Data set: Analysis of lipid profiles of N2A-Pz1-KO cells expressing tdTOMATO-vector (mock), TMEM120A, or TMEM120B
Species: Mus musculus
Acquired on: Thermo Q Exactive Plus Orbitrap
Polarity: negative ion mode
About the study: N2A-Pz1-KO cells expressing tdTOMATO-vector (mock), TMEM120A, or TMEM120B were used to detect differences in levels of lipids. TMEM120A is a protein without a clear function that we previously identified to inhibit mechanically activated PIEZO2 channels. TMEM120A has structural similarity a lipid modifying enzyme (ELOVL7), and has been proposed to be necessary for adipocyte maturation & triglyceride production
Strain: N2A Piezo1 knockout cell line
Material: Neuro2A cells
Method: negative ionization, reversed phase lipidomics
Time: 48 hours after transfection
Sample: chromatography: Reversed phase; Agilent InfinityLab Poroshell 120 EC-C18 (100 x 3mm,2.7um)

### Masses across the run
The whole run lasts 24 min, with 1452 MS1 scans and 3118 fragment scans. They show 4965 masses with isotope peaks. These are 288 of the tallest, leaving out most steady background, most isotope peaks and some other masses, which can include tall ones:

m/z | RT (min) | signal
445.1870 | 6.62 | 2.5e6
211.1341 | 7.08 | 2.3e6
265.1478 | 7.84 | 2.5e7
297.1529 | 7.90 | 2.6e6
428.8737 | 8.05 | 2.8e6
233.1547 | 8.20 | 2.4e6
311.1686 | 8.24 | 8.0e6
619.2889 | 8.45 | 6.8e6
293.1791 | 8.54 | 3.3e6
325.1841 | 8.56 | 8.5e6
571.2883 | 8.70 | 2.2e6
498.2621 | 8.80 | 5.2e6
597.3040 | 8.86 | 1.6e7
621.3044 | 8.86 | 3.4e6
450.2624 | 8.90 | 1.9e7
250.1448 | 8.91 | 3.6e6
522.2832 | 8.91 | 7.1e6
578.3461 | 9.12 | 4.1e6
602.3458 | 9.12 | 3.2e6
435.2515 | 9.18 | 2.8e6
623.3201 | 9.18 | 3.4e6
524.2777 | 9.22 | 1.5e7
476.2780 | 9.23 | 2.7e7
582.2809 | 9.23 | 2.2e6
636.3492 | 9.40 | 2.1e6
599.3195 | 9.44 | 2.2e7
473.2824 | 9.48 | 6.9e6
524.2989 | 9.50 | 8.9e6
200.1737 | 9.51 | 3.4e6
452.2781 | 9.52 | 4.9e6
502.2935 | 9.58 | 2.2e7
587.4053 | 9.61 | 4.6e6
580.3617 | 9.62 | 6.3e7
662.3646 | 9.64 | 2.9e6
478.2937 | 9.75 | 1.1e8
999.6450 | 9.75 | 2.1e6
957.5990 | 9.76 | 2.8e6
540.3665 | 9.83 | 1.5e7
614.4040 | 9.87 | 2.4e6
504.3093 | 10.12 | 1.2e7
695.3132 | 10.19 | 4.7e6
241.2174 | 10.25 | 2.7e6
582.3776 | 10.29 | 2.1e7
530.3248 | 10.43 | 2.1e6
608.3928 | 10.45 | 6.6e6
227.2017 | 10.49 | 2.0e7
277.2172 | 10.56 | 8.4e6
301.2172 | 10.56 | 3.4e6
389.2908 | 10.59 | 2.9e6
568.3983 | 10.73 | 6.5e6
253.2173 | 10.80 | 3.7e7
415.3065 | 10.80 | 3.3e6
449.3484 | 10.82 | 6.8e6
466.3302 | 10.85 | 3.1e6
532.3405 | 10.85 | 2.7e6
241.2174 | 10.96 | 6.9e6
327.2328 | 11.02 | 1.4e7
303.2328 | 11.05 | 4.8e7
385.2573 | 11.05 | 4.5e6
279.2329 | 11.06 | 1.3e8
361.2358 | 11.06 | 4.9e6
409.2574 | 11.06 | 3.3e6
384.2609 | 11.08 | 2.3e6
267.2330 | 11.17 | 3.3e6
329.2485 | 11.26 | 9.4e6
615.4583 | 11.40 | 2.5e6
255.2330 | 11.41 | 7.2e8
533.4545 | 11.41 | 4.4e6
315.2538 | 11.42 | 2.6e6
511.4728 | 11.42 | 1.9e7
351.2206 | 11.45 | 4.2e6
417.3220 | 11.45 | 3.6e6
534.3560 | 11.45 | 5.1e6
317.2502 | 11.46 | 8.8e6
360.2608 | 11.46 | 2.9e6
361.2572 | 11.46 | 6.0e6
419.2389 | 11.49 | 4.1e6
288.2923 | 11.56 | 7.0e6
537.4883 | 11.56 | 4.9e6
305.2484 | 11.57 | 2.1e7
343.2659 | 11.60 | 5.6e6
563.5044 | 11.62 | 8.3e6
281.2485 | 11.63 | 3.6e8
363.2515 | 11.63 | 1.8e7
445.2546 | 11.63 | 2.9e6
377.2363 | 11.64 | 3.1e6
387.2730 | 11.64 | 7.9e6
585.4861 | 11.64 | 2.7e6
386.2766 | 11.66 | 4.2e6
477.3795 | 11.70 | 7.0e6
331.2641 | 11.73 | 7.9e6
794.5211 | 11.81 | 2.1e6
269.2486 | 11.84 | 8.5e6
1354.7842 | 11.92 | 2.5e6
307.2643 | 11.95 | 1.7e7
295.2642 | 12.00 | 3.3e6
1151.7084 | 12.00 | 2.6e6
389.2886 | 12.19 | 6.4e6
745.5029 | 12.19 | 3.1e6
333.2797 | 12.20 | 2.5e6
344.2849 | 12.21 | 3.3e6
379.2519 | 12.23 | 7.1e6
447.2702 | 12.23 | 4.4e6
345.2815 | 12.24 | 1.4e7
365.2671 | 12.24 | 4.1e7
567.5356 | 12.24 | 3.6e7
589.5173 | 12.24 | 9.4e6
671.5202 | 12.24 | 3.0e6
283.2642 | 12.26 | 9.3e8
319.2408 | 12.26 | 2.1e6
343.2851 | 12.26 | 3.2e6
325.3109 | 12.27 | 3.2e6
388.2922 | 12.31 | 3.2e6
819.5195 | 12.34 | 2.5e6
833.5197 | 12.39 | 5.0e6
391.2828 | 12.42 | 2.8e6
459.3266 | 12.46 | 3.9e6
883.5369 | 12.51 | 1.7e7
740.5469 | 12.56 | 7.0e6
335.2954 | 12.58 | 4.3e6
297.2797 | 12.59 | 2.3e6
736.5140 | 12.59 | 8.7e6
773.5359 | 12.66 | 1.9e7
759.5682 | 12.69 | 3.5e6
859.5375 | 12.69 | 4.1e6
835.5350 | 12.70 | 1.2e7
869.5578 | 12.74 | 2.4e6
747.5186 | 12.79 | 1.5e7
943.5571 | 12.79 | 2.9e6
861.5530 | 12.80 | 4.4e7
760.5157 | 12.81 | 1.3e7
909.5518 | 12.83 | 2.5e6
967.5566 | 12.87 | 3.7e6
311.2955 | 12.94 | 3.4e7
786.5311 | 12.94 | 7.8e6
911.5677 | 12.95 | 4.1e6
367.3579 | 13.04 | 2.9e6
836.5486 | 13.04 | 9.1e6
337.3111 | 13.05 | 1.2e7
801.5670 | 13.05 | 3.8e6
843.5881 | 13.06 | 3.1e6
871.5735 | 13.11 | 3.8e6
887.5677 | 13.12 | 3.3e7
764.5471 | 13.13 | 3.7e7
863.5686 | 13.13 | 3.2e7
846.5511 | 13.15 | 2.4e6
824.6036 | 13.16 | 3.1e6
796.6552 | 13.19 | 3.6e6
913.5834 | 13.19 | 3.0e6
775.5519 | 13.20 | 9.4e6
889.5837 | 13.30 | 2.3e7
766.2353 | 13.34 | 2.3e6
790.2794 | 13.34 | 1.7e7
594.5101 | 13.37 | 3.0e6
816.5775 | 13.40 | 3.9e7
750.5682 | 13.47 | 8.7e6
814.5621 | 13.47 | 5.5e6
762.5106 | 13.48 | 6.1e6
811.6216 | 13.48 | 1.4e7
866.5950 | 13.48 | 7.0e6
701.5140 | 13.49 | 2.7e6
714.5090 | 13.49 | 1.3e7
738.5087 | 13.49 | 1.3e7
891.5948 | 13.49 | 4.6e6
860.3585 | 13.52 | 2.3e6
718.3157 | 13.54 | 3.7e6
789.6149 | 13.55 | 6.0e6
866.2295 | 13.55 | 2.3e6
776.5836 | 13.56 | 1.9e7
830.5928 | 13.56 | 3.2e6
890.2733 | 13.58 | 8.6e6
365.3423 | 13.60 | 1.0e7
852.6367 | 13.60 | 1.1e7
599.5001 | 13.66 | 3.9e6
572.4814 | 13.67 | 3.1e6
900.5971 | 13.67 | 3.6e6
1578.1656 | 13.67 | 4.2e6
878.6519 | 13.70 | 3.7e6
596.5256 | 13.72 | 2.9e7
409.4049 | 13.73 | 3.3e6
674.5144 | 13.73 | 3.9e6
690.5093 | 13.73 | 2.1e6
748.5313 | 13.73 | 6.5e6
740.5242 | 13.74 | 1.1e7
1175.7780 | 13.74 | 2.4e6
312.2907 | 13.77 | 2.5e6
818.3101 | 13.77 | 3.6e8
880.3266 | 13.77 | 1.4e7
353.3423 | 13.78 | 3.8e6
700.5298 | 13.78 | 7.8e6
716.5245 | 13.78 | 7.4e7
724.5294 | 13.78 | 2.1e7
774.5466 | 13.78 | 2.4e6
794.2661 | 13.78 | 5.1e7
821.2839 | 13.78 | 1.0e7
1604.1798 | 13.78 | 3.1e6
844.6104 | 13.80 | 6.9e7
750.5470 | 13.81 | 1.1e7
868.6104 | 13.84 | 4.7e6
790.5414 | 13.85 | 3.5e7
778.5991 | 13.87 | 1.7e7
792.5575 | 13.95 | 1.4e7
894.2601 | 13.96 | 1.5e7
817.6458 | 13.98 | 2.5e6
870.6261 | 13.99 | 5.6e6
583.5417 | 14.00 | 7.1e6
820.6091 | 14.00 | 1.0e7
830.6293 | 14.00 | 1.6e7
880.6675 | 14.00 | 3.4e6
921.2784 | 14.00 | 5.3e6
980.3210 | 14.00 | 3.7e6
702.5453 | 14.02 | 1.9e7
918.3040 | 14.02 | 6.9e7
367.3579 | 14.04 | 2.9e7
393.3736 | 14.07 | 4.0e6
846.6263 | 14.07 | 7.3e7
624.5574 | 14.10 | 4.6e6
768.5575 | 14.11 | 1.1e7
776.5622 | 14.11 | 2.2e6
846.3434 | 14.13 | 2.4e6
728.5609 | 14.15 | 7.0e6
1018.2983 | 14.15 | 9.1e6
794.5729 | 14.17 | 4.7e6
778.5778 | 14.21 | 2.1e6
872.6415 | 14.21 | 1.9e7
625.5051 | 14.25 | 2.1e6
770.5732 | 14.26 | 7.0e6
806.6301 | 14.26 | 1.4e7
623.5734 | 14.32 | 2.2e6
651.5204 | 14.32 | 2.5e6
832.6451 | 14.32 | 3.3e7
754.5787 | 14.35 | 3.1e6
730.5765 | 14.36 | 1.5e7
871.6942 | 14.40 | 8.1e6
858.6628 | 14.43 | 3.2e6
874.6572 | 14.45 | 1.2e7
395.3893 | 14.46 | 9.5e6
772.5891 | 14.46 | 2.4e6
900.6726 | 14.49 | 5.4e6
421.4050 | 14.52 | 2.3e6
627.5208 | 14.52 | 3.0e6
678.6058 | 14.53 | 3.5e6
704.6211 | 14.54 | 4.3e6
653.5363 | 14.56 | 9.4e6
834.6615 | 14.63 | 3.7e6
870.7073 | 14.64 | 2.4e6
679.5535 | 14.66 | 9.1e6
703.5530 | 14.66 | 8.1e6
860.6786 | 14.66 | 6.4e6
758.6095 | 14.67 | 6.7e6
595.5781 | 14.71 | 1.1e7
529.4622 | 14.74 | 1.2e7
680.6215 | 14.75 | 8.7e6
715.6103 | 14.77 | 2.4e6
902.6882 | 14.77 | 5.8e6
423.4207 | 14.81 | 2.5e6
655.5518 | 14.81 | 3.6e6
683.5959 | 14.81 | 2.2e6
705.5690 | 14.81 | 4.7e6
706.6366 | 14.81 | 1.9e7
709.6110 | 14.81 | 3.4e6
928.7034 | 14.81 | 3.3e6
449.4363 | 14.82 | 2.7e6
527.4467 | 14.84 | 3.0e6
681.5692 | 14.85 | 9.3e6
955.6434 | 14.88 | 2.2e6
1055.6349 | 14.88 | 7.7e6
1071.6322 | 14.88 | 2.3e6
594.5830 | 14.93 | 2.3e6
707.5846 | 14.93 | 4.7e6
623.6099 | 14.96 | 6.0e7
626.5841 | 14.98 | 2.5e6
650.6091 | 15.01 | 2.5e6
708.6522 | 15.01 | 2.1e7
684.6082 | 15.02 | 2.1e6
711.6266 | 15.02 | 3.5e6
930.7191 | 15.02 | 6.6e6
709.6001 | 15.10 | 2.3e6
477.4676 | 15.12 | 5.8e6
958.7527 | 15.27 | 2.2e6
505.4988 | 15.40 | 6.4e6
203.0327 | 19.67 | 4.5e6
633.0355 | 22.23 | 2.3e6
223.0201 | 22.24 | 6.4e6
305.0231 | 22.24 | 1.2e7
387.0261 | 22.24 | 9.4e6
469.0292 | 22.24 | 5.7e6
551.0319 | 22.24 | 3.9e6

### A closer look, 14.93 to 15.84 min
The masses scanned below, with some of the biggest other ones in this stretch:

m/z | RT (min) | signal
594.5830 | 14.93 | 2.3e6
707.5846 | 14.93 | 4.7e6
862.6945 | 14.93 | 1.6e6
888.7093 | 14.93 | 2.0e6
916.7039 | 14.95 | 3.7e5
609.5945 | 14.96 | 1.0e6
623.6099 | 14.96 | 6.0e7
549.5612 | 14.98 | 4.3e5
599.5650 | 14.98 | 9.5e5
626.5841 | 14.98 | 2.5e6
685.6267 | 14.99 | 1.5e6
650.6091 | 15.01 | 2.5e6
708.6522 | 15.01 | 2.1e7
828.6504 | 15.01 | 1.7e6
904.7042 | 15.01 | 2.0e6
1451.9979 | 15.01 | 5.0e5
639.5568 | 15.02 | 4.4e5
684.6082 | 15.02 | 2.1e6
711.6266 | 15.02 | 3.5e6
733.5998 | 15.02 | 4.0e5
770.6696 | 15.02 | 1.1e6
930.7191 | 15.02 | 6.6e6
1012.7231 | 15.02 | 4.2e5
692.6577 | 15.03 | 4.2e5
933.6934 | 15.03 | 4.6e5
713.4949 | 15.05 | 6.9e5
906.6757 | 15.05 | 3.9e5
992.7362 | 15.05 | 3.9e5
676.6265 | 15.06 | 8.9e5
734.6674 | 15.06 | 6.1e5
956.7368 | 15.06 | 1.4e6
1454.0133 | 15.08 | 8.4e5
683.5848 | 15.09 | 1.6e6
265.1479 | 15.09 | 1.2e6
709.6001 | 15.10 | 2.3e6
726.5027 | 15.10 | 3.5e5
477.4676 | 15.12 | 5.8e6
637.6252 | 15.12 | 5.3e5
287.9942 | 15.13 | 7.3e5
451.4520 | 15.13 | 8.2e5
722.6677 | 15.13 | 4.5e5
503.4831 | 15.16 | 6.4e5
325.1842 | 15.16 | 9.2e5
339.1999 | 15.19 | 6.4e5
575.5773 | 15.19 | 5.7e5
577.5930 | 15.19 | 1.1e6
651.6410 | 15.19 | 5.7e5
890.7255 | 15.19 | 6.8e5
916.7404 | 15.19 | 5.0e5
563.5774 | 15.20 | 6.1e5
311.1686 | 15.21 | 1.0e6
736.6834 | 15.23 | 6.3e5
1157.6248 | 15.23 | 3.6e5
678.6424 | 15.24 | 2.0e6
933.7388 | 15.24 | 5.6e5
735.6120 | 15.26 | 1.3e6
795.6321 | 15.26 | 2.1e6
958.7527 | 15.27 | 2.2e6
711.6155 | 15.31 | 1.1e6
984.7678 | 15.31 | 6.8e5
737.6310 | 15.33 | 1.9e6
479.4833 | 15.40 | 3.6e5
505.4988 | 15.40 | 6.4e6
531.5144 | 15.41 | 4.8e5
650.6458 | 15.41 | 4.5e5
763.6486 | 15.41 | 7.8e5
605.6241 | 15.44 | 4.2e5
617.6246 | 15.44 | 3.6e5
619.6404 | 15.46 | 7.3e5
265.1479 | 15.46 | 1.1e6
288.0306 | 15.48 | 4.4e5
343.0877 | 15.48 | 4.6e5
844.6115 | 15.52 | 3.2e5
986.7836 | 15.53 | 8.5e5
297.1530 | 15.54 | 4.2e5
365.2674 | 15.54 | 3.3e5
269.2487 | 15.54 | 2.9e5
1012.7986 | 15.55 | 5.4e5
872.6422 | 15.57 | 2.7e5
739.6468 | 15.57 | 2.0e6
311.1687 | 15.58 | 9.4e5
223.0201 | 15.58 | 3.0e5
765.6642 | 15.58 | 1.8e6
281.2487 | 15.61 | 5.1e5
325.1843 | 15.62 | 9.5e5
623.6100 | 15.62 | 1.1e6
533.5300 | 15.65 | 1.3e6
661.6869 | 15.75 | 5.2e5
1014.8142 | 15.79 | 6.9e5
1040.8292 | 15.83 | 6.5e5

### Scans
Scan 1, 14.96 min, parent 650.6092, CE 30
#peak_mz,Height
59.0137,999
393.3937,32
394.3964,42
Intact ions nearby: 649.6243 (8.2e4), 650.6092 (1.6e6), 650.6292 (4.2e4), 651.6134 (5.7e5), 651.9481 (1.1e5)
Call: Fragments with one fitting formula: 59.0137 C2H3O2-. Formula candidates: C41H80NO4- 0.86.

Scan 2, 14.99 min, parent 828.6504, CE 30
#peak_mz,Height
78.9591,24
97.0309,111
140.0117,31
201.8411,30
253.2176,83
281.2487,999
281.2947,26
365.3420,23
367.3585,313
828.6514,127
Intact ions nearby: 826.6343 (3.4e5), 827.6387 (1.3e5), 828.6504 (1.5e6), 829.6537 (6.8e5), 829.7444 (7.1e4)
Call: Fragments are those of a phosphatidylethanolamine. Mass fits PE 18:1_24:0, C47H92NO8P, as [M-H]-. Chain lengths come from the fragments; sn-positions and double-bond positions are open.
Peak formulas, by exact mass: 828.6514 C47H91NO8P- precursor | 367.3585 C24H47O2- | 281.2487 C18H33O2- | 253.2176 C16H29O2-

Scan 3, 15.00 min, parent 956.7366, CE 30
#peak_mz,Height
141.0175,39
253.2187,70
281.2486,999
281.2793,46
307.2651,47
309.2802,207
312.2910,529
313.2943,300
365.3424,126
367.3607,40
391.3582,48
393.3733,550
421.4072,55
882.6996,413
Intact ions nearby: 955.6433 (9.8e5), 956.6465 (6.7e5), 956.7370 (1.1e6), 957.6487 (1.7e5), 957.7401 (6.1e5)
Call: Level 3: PC 18:1_26:1 | C52H100NO8P | [M+CH3COO]-. Double-bond positions are not determined.
Peak formulas, by exact mass: 421.4072 C28H53O2- | 393.3733 C26H49O2- | 391.3582 C26H47O2- | 367.3607 C24H47O2- | 365.3424 C24H45O2- | 312.2910 C19H38NO2- | 309.2802 C20H37O2- | 307.2651 C20H35O2- | 281.2486 C18H33O2- | 253.2187 C16H29O2-

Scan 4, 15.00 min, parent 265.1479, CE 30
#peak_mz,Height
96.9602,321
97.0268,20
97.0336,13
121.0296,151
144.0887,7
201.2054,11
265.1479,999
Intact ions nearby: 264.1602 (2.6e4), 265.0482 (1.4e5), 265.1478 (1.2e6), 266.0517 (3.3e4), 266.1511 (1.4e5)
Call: [M-H]- of C12H26O4S; probably Dodecyl sulfate, CCCCCCCCCCCCOS(=O)(=O)O or a near isomer.
Peak formulas, by exact mass: 265.1479 C12H25O4S- precursor | 96.9602 HO4S-

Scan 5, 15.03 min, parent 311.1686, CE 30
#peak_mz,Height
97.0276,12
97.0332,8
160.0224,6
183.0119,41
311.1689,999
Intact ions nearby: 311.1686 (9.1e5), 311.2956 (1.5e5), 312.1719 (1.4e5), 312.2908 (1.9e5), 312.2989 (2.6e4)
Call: Ion formula probably C17H27O3S-.
Ranked candidates for C17H28O3S [M-H]-: C11-LAS, CCCCCCC(CCCC)c1ccc(S(=O)(=O)O)cc1 (0.23) | 4-undecan-3-ylbenzenesulfonic acid, CCCCCCCCC(CC)c1ccc(S(=O)(=O)O)cc1 (0.07) | 4-undecylbenzenesulfonic acid, CCCCCCCCCCCc1ccc(S(=O)(=O)O)cc1 (0.04) | none of these (0.66)
Peak formulas, by exact mass: 311.1689 C17H27O3S- precursor | 183.0119 C8H7O3S-

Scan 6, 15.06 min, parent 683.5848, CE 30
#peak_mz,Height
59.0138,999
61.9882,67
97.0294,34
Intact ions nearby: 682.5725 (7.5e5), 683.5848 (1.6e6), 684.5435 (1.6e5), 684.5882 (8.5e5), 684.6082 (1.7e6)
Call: Ion formula probably C41H79O7-.
Peak formulas, by exact mass: 59.0138 C2H3O2-

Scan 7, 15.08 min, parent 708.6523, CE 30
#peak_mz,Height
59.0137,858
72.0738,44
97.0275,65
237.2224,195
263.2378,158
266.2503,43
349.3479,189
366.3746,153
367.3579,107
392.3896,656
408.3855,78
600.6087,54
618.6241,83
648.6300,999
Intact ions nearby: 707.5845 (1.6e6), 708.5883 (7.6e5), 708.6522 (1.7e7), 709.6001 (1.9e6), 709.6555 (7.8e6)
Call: The ion is C44H86NO5-. Class: Sphingolipids.
Peak formulas, by exact mass: 648.6300 C42H82NO3- (C2H4O2 lost) | 618.6241 C41H80NO2- (C3H6O3 lost) | 600.6087 C41H78NO- | 408.3855 C26H50NO2- | 392.3896 C26H50NO- | 367.3579 C24H47O2- | 366.3746 C24H48NO- | 349.3479 C24H45O- | 266.2503 C17H32NO- | 263.2378 C18H31O- | 237.2224 C16H29O- | 59.0137 C2H3O2-

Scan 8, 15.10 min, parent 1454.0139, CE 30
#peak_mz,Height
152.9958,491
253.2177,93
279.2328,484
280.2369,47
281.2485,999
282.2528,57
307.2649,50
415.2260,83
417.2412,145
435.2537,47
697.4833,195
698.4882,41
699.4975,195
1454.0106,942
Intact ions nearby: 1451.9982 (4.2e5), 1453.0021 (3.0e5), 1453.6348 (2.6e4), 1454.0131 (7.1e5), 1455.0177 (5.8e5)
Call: Ion formula probably C81H147O17P2-. The call may need more than this one scan.
Peak formulas, by exact mass: 1454.0106 C81H147O17P2- precursor | 307.2649 C20H35O2- | 281.2485 C18H33O2- | 279.2328 C18H31O2- | 253.2177 C16H29O2- | 152.9958 C3H6O5P-

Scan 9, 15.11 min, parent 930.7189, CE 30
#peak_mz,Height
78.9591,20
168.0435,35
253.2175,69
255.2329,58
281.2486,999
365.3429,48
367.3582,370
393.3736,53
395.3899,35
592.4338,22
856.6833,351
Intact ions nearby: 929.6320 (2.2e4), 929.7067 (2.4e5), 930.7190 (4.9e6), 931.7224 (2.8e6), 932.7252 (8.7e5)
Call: PC 18:1_24:0, C50H98NO8P, [M+CH3COO]-; phosphatidylcholine by its class-specific fragments.
Peak formulas, by exact mass: 393.3736 C26H49O2- | 367.3582 C24H47O2- | 365.3429 C24H45O2- | 281.2486 C18H33O2- | 255.2329 C16H31O2- | 253.2175 C16H29O2-

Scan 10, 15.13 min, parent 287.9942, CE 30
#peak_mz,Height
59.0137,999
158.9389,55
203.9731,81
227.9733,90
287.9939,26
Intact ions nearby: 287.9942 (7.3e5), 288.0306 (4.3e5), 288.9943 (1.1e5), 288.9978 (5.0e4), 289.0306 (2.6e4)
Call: Fragments with one fitting formula: 59.0137 C2H3O2-. Formula candidates: C6H11NO8PS- 0.12.

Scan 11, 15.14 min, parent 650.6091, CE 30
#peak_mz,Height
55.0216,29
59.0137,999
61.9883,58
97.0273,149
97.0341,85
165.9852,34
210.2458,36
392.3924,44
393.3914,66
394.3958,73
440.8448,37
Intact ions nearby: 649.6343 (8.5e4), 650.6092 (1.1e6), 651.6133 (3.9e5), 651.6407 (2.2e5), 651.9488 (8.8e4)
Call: Formula candidates: C41H80NO4- 0.83. Assuming C41H80NO4-: assigned product ions: 392.3924 C26H50NO-, 59.0137 C2H3O2-.

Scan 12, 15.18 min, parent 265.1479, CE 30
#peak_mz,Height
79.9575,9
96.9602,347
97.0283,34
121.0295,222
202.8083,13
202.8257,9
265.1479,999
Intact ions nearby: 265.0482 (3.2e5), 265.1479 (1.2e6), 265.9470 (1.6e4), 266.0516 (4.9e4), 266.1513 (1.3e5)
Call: [M-H]- of C12H26O4S; probably Dodecyl sulfate, CCCCCCCCCCCCOS(=O)(=O)O or a near isomer.
Peak formulas, by exact mass: 265.1479 C12H25O4S- precursor | 96.9602 HO4S-

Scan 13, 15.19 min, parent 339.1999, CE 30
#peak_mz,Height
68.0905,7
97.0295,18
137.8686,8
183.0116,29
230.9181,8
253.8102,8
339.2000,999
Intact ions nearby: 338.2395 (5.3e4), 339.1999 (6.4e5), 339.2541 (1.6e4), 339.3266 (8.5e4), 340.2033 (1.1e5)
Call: Formula candidates: C19H31O3S- 0.38.

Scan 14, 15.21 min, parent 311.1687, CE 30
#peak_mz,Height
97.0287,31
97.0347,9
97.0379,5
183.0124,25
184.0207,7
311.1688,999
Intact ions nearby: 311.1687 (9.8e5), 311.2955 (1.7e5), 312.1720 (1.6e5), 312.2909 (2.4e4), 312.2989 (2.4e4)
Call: [M-H]- of C17H28O3S; a weak lead is 4-undecan-3-ylbenzenesulfonic acid, CCCCCCCCC(CC)c1ccc(S(=O)(=O)O)cc1 or something close to it.
Ranked candidates for C17H28O3S [M-H]-: 4-undecan-3-ylbenzenesulfonic acid, CCCCCCCCC(CC)c1ccc(S(=O)(=O)O)cc1 (0.06) | 4-undecan-2-ylbenzenesulfonic acid, CCCCCCCCCC(C)c1ccc(S(=O)(=O)O)cc1 (0.06) | C11-LAS, CCCCCCC(CCCC)c1ccc(S(=O)(=O)O)cc1 (0.03) | none of these (0.85)
Peak formulas, by exact mass: 311.1688 C17H27O3S- precursor | 184.0207 C8H8O3S-• | 183.0124 C8H7O3S- | 97.0287 C5H5O2-

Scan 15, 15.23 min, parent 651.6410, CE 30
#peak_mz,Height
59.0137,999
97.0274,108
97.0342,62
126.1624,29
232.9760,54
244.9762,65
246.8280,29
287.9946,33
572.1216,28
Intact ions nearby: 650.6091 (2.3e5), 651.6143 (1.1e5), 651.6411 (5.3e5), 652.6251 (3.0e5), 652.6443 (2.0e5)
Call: Fragments with one fitting formula: 59.0137 C2H3O2-. Formula candidates: C41H83N2O3- 0.29.

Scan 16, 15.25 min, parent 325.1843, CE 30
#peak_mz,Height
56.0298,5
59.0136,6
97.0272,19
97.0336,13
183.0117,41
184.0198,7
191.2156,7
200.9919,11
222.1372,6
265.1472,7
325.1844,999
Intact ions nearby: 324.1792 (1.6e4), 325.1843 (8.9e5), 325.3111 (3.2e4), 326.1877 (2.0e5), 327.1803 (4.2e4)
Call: The ion is C18H29O3S-. A better scan would help confirm this.

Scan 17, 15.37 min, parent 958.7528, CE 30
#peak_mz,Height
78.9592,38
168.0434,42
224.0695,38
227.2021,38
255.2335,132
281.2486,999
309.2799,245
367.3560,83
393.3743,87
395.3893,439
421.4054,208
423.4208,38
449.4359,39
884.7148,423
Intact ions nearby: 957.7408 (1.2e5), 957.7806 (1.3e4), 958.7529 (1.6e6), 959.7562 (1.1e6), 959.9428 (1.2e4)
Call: phosphatidylcholine; PC 18:1_26:0; C52H102NO8P; [M+CH3COO]-. Double-bond positions are not determined.
Peak formulas, by exact mass: 421.4054 C28H53O2- | 395.3893 C26H51O2- | 393.3743 C26H49O2- | 367.3560 C24H47O2- | 309.2799 C20H37O2- | 281.2486 C18H33O2- | 255.2335 C16H31O2- | 168.0434 C4H11NO4P-

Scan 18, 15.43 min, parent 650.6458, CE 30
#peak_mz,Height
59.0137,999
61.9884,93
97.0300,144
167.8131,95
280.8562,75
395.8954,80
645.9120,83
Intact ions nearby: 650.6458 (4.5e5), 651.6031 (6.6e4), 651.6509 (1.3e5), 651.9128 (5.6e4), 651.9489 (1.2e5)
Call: Formula candidates: C42H84NO3- 0.74. If right, neutral C42H85NO3, [M-H]-. Assuming C42H84NO3-: fragment formulas: 97.0300 C5H5O2-, 59.0137 C2H3O2-.

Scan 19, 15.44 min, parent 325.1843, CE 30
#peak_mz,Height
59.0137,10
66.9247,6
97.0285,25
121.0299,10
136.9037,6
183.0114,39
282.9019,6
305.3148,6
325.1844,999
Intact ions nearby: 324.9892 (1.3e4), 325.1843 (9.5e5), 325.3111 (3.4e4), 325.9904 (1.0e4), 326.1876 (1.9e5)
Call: Likely formula C18H30O3S ([M-H]-, ion C18H29O3S-).
Peak formulas, by exact mass: 325.1844 C18H29O3S- precursor | 183.0114 C8H7O3S- | 121.0299 C7H5O2- | 97.0285 C5H5O2- | 59.0137 C2H3O2-

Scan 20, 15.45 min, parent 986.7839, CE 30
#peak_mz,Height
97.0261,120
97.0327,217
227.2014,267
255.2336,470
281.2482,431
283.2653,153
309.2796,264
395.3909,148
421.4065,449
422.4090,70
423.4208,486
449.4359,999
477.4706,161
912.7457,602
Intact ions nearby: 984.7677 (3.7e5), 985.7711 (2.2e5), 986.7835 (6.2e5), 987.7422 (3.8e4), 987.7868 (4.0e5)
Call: The fragments point to phosphatidylcholine: PC 20:1_26:0, C54H106NO8P, [M+CH3COO]-. Double-bond positions are not determined.
Peak formulas, by exact mass: 477.4706 C32H61O2- | 449.4359 C30H57O2- | 423.4208 C28H55O2- | 421.4065 C28H53O2- | 395.3909 C26H51O2- | 309.2796 C20H37O2- | 283.2653 C18H35O2- | 281.2482 C18H33O2- | 255.2336 C16H31O2- | 227.2014 C14H27O2-

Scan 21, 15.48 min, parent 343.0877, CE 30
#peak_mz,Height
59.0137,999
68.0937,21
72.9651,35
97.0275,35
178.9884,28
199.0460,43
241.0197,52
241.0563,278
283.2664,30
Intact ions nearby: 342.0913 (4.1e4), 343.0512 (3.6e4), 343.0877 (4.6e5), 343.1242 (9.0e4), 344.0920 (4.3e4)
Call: Formula candidates: C16H15N4O3S- 0.59. If right, neutral C16H16N4O3S, [M-H]-. Assuming C16H15N4O3S-: assigned ions: 241.0563 C12H9N4S-, 59.0137 C2H3O2-.

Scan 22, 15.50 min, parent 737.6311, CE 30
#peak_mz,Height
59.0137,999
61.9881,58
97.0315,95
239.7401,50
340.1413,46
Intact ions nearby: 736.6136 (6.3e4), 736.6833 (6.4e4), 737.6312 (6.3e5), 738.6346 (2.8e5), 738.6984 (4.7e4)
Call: Ion formula probably C45H85O7-. Class: Prenol lipids.
Peak formulas, by exact mass: 59.0137 C2H3O2-

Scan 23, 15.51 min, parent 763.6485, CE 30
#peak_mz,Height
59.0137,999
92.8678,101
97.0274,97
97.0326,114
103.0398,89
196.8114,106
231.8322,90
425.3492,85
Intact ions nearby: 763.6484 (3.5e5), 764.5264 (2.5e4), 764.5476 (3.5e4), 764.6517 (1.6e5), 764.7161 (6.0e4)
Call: Ion formula probably C47H87O7-.
Peak formulas, by exact mass: 103.0398 C4H7O3- | 59.0137 C2H3O2-

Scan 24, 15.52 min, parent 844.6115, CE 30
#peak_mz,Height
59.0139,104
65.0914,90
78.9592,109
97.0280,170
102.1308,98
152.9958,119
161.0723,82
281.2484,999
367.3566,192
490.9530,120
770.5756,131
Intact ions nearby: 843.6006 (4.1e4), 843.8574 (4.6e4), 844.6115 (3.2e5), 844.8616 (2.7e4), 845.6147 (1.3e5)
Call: [M+CH3COO]- of PC 18:1_18:1, C44H84NO8P (rule-based lipid annotation). Chain lengths come from the fragments; sn-positions and double-bond positions are open.
Peak formulas, by exact mass: 367.3566 C24H47O2- | 281.2484 C18H33O2- | 152.9958 C3H6O5P- | 78.9592 O3P- | 59.0139 C2H3O2-

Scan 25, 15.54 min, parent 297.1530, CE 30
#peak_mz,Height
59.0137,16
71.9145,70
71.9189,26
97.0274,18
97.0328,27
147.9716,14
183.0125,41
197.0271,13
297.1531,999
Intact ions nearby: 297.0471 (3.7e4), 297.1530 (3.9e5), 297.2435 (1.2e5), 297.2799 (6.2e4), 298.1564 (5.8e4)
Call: Ion formula probably C16H25O3S-. The call may need more than this one scan.

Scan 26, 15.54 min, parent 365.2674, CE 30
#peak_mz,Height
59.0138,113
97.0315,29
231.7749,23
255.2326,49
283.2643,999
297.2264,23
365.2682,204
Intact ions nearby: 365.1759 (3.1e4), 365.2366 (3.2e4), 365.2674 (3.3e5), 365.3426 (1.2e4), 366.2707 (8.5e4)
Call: Fragments with one fitting formula: 59.0138 C2H3O2-. Formula candidates: C20H36F3O2- 0.20.

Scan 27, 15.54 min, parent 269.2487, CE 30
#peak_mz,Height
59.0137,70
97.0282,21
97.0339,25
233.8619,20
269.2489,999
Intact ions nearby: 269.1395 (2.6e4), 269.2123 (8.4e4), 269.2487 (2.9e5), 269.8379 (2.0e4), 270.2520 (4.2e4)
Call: Ion formula probably C17H33O2-. A better scan would help confirm this.
Peak formulas, by exact mass: 269.2489 C17H33O2- precursor | 59.0137 C2H3O2-

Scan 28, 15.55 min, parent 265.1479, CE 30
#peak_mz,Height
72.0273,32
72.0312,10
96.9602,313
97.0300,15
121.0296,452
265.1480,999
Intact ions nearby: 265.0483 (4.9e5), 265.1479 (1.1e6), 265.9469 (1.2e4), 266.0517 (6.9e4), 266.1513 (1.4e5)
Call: The ion is C12H25O4S-.

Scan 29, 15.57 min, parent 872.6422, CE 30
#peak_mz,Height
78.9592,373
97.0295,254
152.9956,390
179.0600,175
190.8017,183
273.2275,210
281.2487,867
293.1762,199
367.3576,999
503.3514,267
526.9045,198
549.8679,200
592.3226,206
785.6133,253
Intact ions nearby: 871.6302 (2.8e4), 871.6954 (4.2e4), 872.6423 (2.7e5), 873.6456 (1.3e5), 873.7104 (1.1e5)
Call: Lipid: PS 18:1_24:0 (C48H92NO10P, [M-H]-).
Peak formulas, by exact mass: 592.3226 C28H51NO10P- | 503.3514 C27H52O6P- | 367.3576 C24H47O2- | 293.1762 C17H25O4- | 281.2487 C18H33O2- | 179.0600 C9H9NO3-• | 152.9956 C3H6O5P- | 97.0295 C5H5O2- | 78.9592 O3P-

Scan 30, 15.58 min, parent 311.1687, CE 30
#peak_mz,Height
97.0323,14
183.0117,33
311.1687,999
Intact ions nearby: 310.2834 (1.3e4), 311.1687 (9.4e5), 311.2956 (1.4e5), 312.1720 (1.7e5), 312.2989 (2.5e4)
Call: [M-H]- of C17H28O3S; a weak lead is 4-undecan-3-ylbenzenesulfonic acid, CCCCCCCCC(CC)c1ccc(S(=O)(=O)O)cc1 or something close to it.
Ranked candidates for C17H28O3S [M-H]-: 4-undecan-3-ylbenzenesulfonic acid, CCCCCCCCC(CC)c1ccc(S(=O)(=O)O)cc1 (0.07) | 4-undecan-2-ylbenzenesulfonic acid, CCCCCCCCCC(C)c1ccc(S(=O)(=O)O)cc1 (0.06) | C11-LAS, CCCCCCC(CCCC)c1ccc(S(=O)(=O)O)cc1 (0.03) | none of these (0.84)
Peak formulas, by exact mass: 311.1687 C17H27O3S- precursor | 183.0117 C8H7O3S-

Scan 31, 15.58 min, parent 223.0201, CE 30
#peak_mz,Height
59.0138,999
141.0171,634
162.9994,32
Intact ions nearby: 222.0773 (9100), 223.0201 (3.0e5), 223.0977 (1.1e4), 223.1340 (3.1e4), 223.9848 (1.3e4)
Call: Reads as salt cluster ion (C6H9O6Na2-).

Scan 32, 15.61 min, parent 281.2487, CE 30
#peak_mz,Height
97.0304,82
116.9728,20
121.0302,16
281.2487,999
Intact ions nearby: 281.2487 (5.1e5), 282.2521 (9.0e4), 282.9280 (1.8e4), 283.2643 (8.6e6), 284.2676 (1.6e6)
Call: Ion formula probably C18H33O2-. A better scan would help confirm this.
Peak formulas, by exact mass: 281.2487 C18H33O2- precursor | 97.0304 C5H5O2-

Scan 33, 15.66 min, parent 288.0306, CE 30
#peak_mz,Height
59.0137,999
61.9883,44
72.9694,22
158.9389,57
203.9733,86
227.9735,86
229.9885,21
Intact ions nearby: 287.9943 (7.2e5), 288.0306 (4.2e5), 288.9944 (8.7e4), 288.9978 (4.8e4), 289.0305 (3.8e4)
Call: Fragments with one fitting formula: 59.0137 C2H3O2-. Formula candidates: C7H15NO7PS- 0.14. The spectrum may be mixed.

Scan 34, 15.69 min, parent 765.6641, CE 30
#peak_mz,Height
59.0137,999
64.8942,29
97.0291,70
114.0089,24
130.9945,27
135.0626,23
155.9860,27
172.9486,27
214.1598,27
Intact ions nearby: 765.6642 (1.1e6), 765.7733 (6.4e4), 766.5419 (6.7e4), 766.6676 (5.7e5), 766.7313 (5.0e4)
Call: Ion formula probably C47H89O7-.
Peak formulas, by exact mass: 97.0291 C5H5O2- | 59.0137 C2H3O2-

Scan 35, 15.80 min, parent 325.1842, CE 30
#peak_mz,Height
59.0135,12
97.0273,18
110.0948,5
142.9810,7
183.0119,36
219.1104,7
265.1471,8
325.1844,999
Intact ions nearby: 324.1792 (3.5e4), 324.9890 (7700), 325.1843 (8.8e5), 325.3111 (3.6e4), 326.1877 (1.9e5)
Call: Likely formula C18H30O3S ([M-H]-, ion C18H29O3S-).
Peak formulas, by exact mass: 325.1844 C18H29O3S- precursor | 183.0119 C8H7O3S- | 142.9810 C5H3O3S- | 59.0135 C2H3O2-

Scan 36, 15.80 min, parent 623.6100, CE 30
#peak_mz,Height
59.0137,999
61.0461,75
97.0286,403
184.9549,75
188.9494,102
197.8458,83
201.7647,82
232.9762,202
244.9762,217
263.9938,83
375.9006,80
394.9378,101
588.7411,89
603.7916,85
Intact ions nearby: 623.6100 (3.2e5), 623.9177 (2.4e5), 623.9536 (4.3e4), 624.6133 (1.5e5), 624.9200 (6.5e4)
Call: Fragments with one fitting formula: 59.0137 C2H3O2-. Formula candidates: C39H79N2O3- 0.24. The spectrum may be mixed.

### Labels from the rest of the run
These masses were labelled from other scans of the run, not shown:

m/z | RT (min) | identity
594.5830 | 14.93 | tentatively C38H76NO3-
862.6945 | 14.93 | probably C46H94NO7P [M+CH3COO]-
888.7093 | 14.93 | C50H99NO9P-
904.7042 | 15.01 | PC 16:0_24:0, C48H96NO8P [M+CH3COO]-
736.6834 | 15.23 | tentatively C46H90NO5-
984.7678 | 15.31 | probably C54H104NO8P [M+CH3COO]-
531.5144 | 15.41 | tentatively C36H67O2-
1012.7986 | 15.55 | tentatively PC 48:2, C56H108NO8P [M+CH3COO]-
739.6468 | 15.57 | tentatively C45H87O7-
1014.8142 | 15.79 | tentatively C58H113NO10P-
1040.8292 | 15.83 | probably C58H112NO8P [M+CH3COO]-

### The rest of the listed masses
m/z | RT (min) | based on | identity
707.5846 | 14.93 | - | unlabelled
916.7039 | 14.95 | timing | probably [M+HCOO]- of the molecule that gives 930.7191 (PC 18:1_24:0)
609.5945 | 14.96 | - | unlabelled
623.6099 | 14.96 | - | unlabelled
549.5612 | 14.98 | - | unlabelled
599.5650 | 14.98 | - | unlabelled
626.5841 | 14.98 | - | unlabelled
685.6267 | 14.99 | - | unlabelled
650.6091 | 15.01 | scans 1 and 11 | unlabelled
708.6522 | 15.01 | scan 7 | C44H86NO5-, which with 684.6082 and 711.6266 fits [M+CH3COO]- of C42H83NO3
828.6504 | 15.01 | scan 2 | PE 18:1_24:0, C47H92NO8P [M-H]-
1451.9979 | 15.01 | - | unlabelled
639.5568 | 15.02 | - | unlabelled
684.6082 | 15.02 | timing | probably [M+Cl]- of the molecule that gives 708.6522 (C42H83NO3)
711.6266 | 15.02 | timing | probably [M+NO3]- of the molecule that gives 708.6522 (C42H83NO3)
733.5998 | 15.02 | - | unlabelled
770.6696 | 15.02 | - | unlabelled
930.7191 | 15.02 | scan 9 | PC 18:1_24:0, C50H98NO8P [M+CH3COO]-
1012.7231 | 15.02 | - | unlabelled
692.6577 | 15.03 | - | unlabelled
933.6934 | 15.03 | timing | probably [M+NO3]- of the molecule that gives 930.7191 (PC 18:1_24:0)
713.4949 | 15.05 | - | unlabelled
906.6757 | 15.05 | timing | probably [M+Cl]- of the molecule that gives 930.7191 (PC 18:1_24:0)
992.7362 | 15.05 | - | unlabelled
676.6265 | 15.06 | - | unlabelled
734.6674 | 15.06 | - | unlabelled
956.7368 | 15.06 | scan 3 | PC 18:1_26:1, C52H100NO8P [M+CH3COO]-
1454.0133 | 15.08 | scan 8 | tentatively C81H147O17P2-
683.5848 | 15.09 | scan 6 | tentatively C41H79O7-
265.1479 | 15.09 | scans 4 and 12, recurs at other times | likely Dodecyl sulfate or an isomer, C12H26O4S [M-H]-, usually a lab contaminant (perhaps background, or a peak's tail)
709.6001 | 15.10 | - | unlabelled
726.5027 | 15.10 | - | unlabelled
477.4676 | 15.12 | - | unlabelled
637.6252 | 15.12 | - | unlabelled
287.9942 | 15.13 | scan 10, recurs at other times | unlabelled (perhaps background, or a peak's tail)
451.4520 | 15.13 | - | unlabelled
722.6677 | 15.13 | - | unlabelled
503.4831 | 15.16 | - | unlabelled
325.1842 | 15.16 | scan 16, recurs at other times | probably C18H29O3S- (perhaps background, or a peak's tail)
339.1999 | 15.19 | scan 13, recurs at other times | unlabelled (perhaps background, or a peak's tail)
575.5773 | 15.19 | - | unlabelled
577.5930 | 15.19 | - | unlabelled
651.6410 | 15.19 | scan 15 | unlabelled
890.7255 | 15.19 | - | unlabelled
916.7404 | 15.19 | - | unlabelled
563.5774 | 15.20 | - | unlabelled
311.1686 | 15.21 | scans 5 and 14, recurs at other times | tentatively 4-undecan-3-ylbenzenesulfonic acid or an isomer, C17H28O3S [M-H]-, usually a lab contaminant (perhaps background, or a peak's tail)
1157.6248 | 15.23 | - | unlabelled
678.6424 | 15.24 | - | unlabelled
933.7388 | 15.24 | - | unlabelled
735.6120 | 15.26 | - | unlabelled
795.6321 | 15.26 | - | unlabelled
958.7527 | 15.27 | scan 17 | PC 18:1_26:0, C52H102NO8P [M+CH3COO]-
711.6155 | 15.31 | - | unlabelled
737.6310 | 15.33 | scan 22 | tentatively C45H85O7-
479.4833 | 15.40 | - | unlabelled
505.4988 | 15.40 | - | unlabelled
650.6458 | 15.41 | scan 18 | unlabelled
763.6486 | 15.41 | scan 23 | tentatively C47H87O7-
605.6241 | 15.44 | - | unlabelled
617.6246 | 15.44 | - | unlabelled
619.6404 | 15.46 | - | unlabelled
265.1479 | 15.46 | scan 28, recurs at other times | probably C12H25O4S- (perhaps background, or a peak's tail)
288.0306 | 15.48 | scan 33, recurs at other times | unlabelled (perhaps background, or a peak's tail)
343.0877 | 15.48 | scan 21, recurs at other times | unlabelled (perhaps background, or a peak's tail)
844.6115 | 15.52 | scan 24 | PC 18:1_18:1, C44H84NO8P [M+CH3COO]-
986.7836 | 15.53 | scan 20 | PC 20:1_26:0, C54H106NO8P [M+CH3COO]-
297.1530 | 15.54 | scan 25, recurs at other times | tentatively C16H25O3S- (perhaps background, or a peak's tail)
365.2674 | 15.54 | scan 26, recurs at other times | unlabelled (perhaps background, or a peak's tail)
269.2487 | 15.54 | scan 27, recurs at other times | tentatively C17H33O2- (perhaps background, or a peak's tail)
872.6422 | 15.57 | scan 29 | PS 18:1_24:0, C48H92NO10P [M-H]-
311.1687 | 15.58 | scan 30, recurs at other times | tentatively 4-undecan-3-ylbenzenesulfonic acid or an isomer, C17H28O3S [M-H]-, usually a lab contaminant (perhaps background, or a peak's tail)
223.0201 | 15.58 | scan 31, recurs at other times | probably a salt cluster ion (perhaps background, or a peak's tail)
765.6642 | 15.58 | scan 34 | tentatively C47H89O7-
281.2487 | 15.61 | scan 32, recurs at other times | tentatively C18H33O2- (perhaps background, or a peak's tail)
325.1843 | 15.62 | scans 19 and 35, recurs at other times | probably C18H30O3S [M-H]- (perhaps background, or a peak's tail)
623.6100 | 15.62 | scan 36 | unlabelled
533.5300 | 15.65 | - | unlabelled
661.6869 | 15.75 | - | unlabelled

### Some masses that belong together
- At 15.01 min, 3 masses probably come from one molecule, C42H83NO3: 708.6522 [M+CH3COO]-, 684.6082 [M+Cl]- and 711.6266 [M+NO3]-.
- At 15.02 min, 4 masses probably come from one molecule, PC 18:1_24:0 (C50H98NO8P): 930.7191 [M+CH3COO]-, 916.7039 [M+HCOO]-, 906.6757 [M+Cl]- and 933.6934 [M+NO3]-.